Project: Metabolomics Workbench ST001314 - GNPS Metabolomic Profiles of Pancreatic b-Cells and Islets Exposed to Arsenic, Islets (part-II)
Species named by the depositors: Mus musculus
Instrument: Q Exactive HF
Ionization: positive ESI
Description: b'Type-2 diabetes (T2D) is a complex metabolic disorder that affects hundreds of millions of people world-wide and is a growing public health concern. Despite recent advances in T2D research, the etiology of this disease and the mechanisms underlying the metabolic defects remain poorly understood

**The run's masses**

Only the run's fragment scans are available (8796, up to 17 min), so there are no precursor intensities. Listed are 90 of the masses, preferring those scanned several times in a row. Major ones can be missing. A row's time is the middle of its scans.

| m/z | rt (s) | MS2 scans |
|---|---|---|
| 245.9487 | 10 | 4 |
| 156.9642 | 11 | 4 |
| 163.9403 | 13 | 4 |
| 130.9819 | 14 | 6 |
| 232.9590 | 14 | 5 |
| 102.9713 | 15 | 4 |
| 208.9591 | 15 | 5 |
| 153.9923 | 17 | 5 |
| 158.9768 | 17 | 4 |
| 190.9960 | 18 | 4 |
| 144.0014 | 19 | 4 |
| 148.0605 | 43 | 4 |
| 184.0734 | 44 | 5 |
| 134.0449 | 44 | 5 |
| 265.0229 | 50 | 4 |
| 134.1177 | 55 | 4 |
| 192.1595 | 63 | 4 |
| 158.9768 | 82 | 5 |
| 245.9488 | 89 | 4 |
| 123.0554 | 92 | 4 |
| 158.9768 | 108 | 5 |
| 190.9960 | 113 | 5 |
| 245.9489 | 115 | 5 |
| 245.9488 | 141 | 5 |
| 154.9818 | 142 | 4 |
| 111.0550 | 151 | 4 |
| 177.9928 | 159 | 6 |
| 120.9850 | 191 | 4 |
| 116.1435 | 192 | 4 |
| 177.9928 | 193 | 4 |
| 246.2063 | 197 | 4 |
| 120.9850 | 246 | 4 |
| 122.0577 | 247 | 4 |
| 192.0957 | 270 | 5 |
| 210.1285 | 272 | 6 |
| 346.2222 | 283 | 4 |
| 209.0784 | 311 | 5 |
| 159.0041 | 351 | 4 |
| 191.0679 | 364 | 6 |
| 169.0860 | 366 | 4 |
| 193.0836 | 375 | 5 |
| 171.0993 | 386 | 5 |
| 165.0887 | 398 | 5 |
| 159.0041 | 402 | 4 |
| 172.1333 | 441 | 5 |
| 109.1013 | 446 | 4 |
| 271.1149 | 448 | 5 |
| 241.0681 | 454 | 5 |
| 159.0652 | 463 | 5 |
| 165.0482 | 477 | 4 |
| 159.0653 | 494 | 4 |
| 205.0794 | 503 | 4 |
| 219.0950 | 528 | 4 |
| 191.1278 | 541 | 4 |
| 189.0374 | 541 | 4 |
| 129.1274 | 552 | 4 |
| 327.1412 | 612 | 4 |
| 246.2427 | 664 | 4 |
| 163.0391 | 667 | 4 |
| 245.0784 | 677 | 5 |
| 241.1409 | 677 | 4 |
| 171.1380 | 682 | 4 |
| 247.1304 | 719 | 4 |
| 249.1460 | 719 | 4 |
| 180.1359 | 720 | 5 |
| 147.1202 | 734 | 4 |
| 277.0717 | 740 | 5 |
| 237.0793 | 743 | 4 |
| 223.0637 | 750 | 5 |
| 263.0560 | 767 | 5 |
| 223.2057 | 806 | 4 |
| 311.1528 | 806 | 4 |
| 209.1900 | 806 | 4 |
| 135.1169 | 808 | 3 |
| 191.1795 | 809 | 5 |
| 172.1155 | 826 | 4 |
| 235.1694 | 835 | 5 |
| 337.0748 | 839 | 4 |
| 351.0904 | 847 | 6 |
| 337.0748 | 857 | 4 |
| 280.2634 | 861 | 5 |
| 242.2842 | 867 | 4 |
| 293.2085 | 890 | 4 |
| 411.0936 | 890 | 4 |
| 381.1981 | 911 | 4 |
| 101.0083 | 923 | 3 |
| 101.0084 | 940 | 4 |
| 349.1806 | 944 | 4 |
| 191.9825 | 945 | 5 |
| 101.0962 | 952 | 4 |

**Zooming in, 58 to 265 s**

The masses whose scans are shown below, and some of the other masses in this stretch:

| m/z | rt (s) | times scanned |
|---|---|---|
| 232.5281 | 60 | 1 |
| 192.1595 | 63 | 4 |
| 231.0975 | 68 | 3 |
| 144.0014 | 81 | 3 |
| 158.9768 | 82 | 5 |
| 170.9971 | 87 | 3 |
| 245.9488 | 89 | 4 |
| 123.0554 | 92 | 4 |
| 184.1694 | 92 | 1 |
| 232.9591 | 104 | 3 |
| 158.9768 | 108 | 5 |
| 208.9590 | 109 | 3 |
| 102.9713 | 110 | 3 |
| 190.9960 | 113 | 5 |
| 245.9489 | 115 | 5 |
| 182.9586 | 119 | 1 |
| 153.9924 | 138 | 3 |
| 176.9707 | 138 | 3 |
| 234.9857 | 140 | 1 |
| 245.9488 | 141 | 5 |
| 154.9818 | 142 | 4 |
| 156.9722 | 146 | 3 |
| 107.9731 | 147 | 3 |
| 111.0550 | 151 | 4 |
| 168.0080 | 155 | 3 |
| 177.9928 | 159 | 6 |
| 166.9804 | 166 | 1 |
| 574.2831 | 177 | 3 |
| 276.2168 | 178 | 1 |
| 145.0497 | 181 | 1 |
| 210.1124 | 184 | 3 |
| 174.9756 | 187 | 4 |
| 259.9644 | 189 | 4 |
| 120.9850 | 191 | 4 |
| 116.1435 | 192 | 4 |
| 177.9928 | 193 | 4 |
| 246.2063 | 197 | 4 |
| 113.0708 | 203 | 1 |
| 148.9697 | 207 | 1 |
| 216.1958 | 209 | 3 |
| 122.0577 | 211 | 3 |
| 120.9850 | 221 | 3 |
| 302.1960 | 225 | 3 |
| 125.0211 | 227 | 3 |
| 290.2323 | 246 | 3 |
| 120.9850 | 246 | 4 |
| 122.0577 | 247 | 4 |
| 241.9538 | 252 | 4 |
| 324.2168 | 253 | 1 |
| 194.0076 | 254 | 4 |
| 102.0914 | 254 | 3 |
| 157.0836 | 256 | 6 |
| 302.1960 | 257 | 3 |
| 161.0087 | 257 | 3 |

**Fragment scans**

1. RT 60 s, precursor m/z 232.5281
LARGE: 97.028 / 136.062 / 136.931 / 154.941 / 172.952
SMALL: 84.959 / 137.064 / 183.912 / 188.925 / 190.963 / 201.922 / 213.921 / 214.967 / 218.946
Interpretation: Likely inorganic or metal-containing ion. (p = 0.65)

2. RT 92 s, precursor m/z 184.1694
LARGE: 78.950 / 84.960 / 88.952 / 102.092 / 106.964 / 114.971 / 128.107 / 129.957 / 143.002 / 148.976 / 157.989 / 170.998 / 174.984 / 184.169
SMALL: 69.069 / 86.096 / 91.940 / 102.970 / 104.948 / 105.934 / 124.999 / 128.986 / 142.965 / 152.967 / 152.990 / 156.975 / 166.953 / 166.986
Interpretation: Mass differences fit C4H8 to 128.107.

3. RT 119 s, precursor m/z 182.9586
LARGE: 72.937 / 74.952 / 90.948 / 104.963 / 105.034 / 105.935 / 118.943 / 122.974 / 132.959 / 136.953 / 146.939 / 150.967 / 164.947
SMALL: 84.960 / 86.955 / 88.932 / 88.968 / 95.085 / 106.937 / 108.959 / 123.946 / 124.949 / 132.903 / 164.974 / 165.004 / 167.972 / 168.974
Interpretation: Likely inorganic or metal-containing ion. (p = 0.80)

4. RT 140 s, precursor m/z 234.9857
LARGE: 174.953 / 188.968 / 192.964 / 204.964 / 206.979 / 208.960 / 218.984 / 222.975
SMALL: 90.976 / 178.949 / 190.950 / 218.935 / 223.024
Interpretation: Likely inorganic or metal-containing ion. (p = 0.65)

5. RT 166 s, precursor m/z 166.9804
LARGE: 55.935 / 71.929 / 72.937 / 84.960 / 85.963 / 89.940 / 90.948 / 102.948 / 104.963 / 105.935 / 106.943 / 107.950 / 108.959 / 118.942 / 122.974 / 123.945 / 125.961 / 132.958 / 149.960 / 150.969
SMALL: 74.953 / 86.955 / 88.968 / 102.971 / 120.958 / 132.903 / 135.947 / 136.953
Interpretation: Likely inorganic or metal-containing ion. (p = 0.80)

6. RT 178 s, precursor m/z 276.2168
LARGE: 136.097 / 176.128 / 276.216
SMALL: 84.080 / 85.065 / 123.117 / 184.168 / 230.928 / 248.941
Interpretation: Likely formula C14H29NO4 ([M+H]+, ion C14H30NO4+). (p = 0.89).
Fragment ions:
- 85.065 = C5H9O+ loss of C9H21NO3
- 136.097 = C5H14NO3+ loss of C9H16O
- 176.128 = C8H18NO3+ loss of C6H12O
- 276.216 = C14H30NO4+ precursor
Chance of each structure for C14H29NO4 [M+H]+:
- CC1(C)CC(O)CC(C)(C)N1CCOCC(O)CO (in silico) (19%)
- other (81%)

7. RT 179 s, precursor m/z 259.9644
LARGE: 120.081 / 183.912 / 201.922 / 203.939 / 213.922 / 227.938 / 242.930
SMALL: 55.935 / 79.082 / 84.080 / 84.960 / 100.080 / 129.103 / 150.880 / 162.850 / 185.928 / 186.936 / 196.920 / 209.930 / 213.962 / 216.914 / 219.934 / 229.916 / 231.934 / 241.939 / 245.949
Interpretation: Likely inorganic or metal-containing ion. (p = 0.80)

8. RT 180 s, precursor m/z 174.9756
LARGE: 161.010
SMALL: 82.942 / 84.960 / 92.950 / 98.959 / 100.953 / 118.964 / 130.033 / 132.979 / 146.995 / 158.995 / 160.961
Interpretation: Likely inorganic or metal-containing ion. (p = 0.80)

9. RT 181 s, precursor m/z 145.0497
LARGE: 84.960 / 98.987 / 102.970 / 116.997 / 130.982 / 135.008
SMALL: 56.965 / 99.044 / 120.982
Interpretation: Tentative composition C6H9O4+. Much of the strong signal is not assigned to this ion.

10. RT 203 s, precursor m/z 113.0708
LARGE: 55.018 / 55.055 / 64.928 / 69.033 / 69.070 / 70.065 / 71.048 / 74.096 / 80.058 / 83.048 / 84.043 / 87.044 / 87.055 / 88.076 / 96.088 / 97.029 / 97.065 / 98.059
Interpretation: Tentative composition C5H9N2O+.

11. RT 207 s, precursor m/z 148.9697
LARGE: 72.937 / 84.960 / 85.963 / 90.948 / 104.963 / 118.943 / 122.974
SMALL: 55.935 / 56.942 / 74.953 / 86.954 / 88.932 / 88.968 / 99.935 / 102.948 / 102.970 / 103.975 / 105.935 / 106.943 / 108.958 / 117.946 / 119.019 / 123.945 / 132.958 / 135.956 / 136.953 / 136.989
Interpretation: Likely inorganic or metal-containing ion. (p = 0.80)

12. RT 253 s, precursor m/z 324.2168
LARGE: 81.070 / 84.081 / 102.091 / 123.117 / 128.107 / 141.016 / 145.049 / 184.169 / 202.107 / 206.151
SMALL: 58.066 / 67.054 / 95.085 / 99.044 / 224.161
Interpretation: Tentative composition C18H30NO4+. (p = 0.78).
Fragment ions:
- 58.066 = C3H8N+
- 67.054 = C5H7+
- 81.070 = C6H9+
- 84.081 = C5H10N+
- 95.085 = C7H11+
- 102.091 = C5H12NO+
- 123.117 = C9H15+
- 128.107 = C7H14NO+ loss of C11H16O3
- 145.049 = C6H9O4+ loss of C12H21N
- 184.169 = C11H22NO+ loss of C7H8O3
- 202.107 = C9H16NO4+ loss of C9H14

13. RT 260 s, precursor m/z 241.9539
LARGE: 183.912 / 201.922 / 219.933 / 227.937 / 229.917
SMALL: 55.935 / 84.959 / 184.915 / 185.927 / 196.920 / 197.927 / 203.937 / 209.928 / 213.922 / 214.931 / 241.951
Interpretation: Likely inorganic or metal-containing ion. (p = 0.80)

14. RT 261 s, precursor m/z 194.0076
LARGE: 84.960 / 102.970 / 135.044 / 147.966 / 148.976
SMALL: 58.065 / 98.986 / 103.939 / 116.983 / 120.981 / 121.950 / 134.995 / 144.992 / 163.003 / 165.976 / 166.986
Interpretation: Likely inorganic or metal-containing ion. (p = 0.80)

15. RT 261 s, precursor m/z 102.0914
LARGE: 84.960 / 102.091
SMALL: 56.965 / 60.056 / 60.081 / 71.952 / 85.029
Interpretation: Tentative composition C5H12NO+. May be an in-source fragment. Much of the strong signal is not assigned to this ion.

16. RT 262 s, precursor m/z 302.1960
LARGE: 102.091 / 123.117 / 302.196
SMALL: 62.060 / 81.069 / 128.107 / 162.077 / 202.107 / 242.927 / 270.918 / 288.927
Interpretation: Tentatively CC1(C)CC(OC(=O)CCC(=O)O)CC(C)(C)N1CCO or a related isomer (C15H27NO5, [M+H]+). (p = 0.50).
Fragment ions:
- 62.060 = C2H8NO+
- 81.069 = C6H9+
- 102.091 = C5H12NO+
- 123.117 = C9H15+ loss of C6H13NO5
- 128.107 = C7H14NO+ loss of C8H14O4
- 202.107 = C9H16NO4+ loss of C6H12O
- 302.196 = C15H28NO5+ precursor

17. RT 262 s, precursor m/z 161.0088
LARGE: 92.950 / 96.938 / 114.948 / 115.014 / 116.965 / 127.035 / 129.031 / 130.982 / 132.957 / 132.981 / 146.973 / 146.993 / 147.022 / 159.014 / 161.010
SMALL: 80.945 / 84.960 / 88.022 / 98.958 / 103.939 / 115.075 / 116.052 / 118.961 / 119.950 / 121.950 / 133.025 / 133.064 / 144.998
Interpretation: No annotation.

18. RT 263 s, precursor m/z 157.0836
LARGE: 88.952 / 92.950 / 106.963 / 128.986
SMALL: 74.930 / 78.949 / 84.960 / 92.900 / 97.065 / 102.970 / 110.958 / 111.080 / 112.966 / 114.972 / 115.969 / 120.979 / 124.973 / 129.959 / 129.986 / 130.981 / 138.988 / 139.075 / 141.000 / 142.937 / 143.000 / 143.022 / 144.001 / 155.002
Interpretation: Likely inorganic or metal-containing ion. This scan alone may not settle the call. (p = 0.78)

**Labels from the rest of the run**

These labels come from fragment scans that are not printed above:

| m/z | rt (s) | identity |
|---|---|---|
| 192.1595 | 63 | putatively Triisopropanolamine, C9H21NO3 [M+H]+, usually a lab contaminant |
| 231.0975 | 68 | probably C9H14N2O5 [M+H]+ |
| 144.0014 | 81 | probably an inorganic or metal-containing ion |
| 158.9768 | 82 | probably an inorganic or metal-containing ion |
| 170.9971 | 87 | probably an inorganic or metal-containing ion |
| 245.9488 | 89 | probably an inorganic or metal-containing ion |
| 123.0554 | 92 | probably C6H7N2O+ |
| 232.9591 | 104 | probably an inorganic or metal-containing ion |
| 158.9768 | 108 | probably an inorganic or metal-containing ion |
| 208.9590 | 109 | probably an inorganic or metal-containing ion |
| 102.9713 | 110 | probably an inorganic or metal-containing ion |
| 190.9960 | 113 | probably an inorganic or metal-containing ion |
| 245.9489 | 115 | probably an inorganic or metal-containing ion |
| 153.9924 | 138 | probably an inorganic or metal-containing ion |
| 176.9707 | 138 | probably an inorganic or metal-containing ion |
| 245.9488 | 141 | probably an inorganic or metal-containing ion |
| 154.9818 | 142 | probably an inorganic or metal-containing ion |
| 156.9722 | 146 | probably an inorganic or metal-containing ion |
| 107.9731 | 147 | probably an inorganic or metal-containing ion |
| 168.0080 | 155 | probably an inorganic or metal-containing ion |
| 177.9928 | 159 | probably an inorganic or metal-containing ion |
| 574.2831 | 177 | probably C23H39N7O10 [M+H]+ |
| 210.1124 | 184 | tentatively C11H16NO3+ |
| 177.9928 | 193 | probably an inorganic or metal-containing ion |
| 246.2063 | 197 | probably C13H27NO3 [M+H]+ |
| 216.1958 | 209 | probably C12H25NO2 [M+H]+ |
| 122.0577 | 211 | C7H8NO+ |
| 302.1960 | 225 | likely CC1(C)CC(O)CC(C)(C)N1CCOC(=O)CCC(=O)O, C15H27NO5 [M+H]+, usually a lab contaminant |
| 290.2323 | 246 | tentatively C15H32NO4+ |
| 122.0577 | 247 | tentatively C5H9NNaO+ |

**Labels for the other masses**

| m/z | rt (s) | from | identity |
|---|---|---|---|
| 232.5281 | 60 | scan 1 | probably an inorganic or metal-containing ion |
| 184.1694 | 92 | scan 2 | unknown |
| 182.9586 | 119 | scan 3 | probably an inorganic or metal-containing ion |
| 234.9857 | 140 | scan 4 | probably an inorganic or metal-containing ion |
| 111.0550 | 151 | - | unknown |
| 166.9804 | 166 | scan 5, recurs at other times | probably an inorganic or metal-containing ion (perhaps background, or a peak's tail) |
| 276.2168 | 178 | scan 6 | probably C14H29NO4 [M+H]+ |
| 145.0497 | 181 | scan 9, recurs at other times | tentatively C6H9O4+ (the spectrum may be mixed) (perhaps background, or a peak's tail) |
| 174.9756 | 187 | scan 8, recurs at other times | probably an inorganic or metal-containing ion (perhaps background, or a peak's tail) |
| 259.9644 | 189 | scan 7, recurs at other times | probably an inorganic or metal-containing ion (perhaps background, or a peak's tail) |
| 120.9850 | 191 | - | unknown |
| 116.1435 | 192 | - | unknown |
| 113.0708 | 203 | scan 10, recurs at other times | tentatively C5H9N2O+ (perhaps background, or a peak's tail) |
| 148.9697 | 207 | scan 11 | probably an inorganic or metal-containing ion |
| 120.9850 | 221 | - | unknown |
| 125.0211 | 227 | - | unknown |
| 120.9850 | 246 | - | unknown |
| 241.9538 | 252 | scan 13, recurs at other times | probably an inorganic or metal-containing ion (perhaps background, or a peak's tail) |
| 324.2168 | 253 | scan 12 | tentatively C18H30NO4+ |
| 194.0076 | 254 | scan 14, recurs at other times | probably an inorganic or metal-containing ion (perhaps background, or a peak's tail) |
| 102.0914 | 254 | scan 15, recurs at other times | tentatively C5H12NO+ (the spectrum may be mixed) (perhaps background, or a peak's tail) |
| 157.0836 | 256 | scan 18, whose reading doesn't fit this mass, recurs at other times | unknown (perhaps background, or a peak's tail) |
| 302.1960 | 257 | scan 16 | tentatively CC1(C)CC(OC(=O)CCC(=O)O)CC(C)(C)N1CCO or an isomer, C15H27NO5 [M+H]+, usually a lab contaminant |
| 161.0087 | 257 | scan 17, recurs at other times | unknown (perhaps background, or a peak's tail) |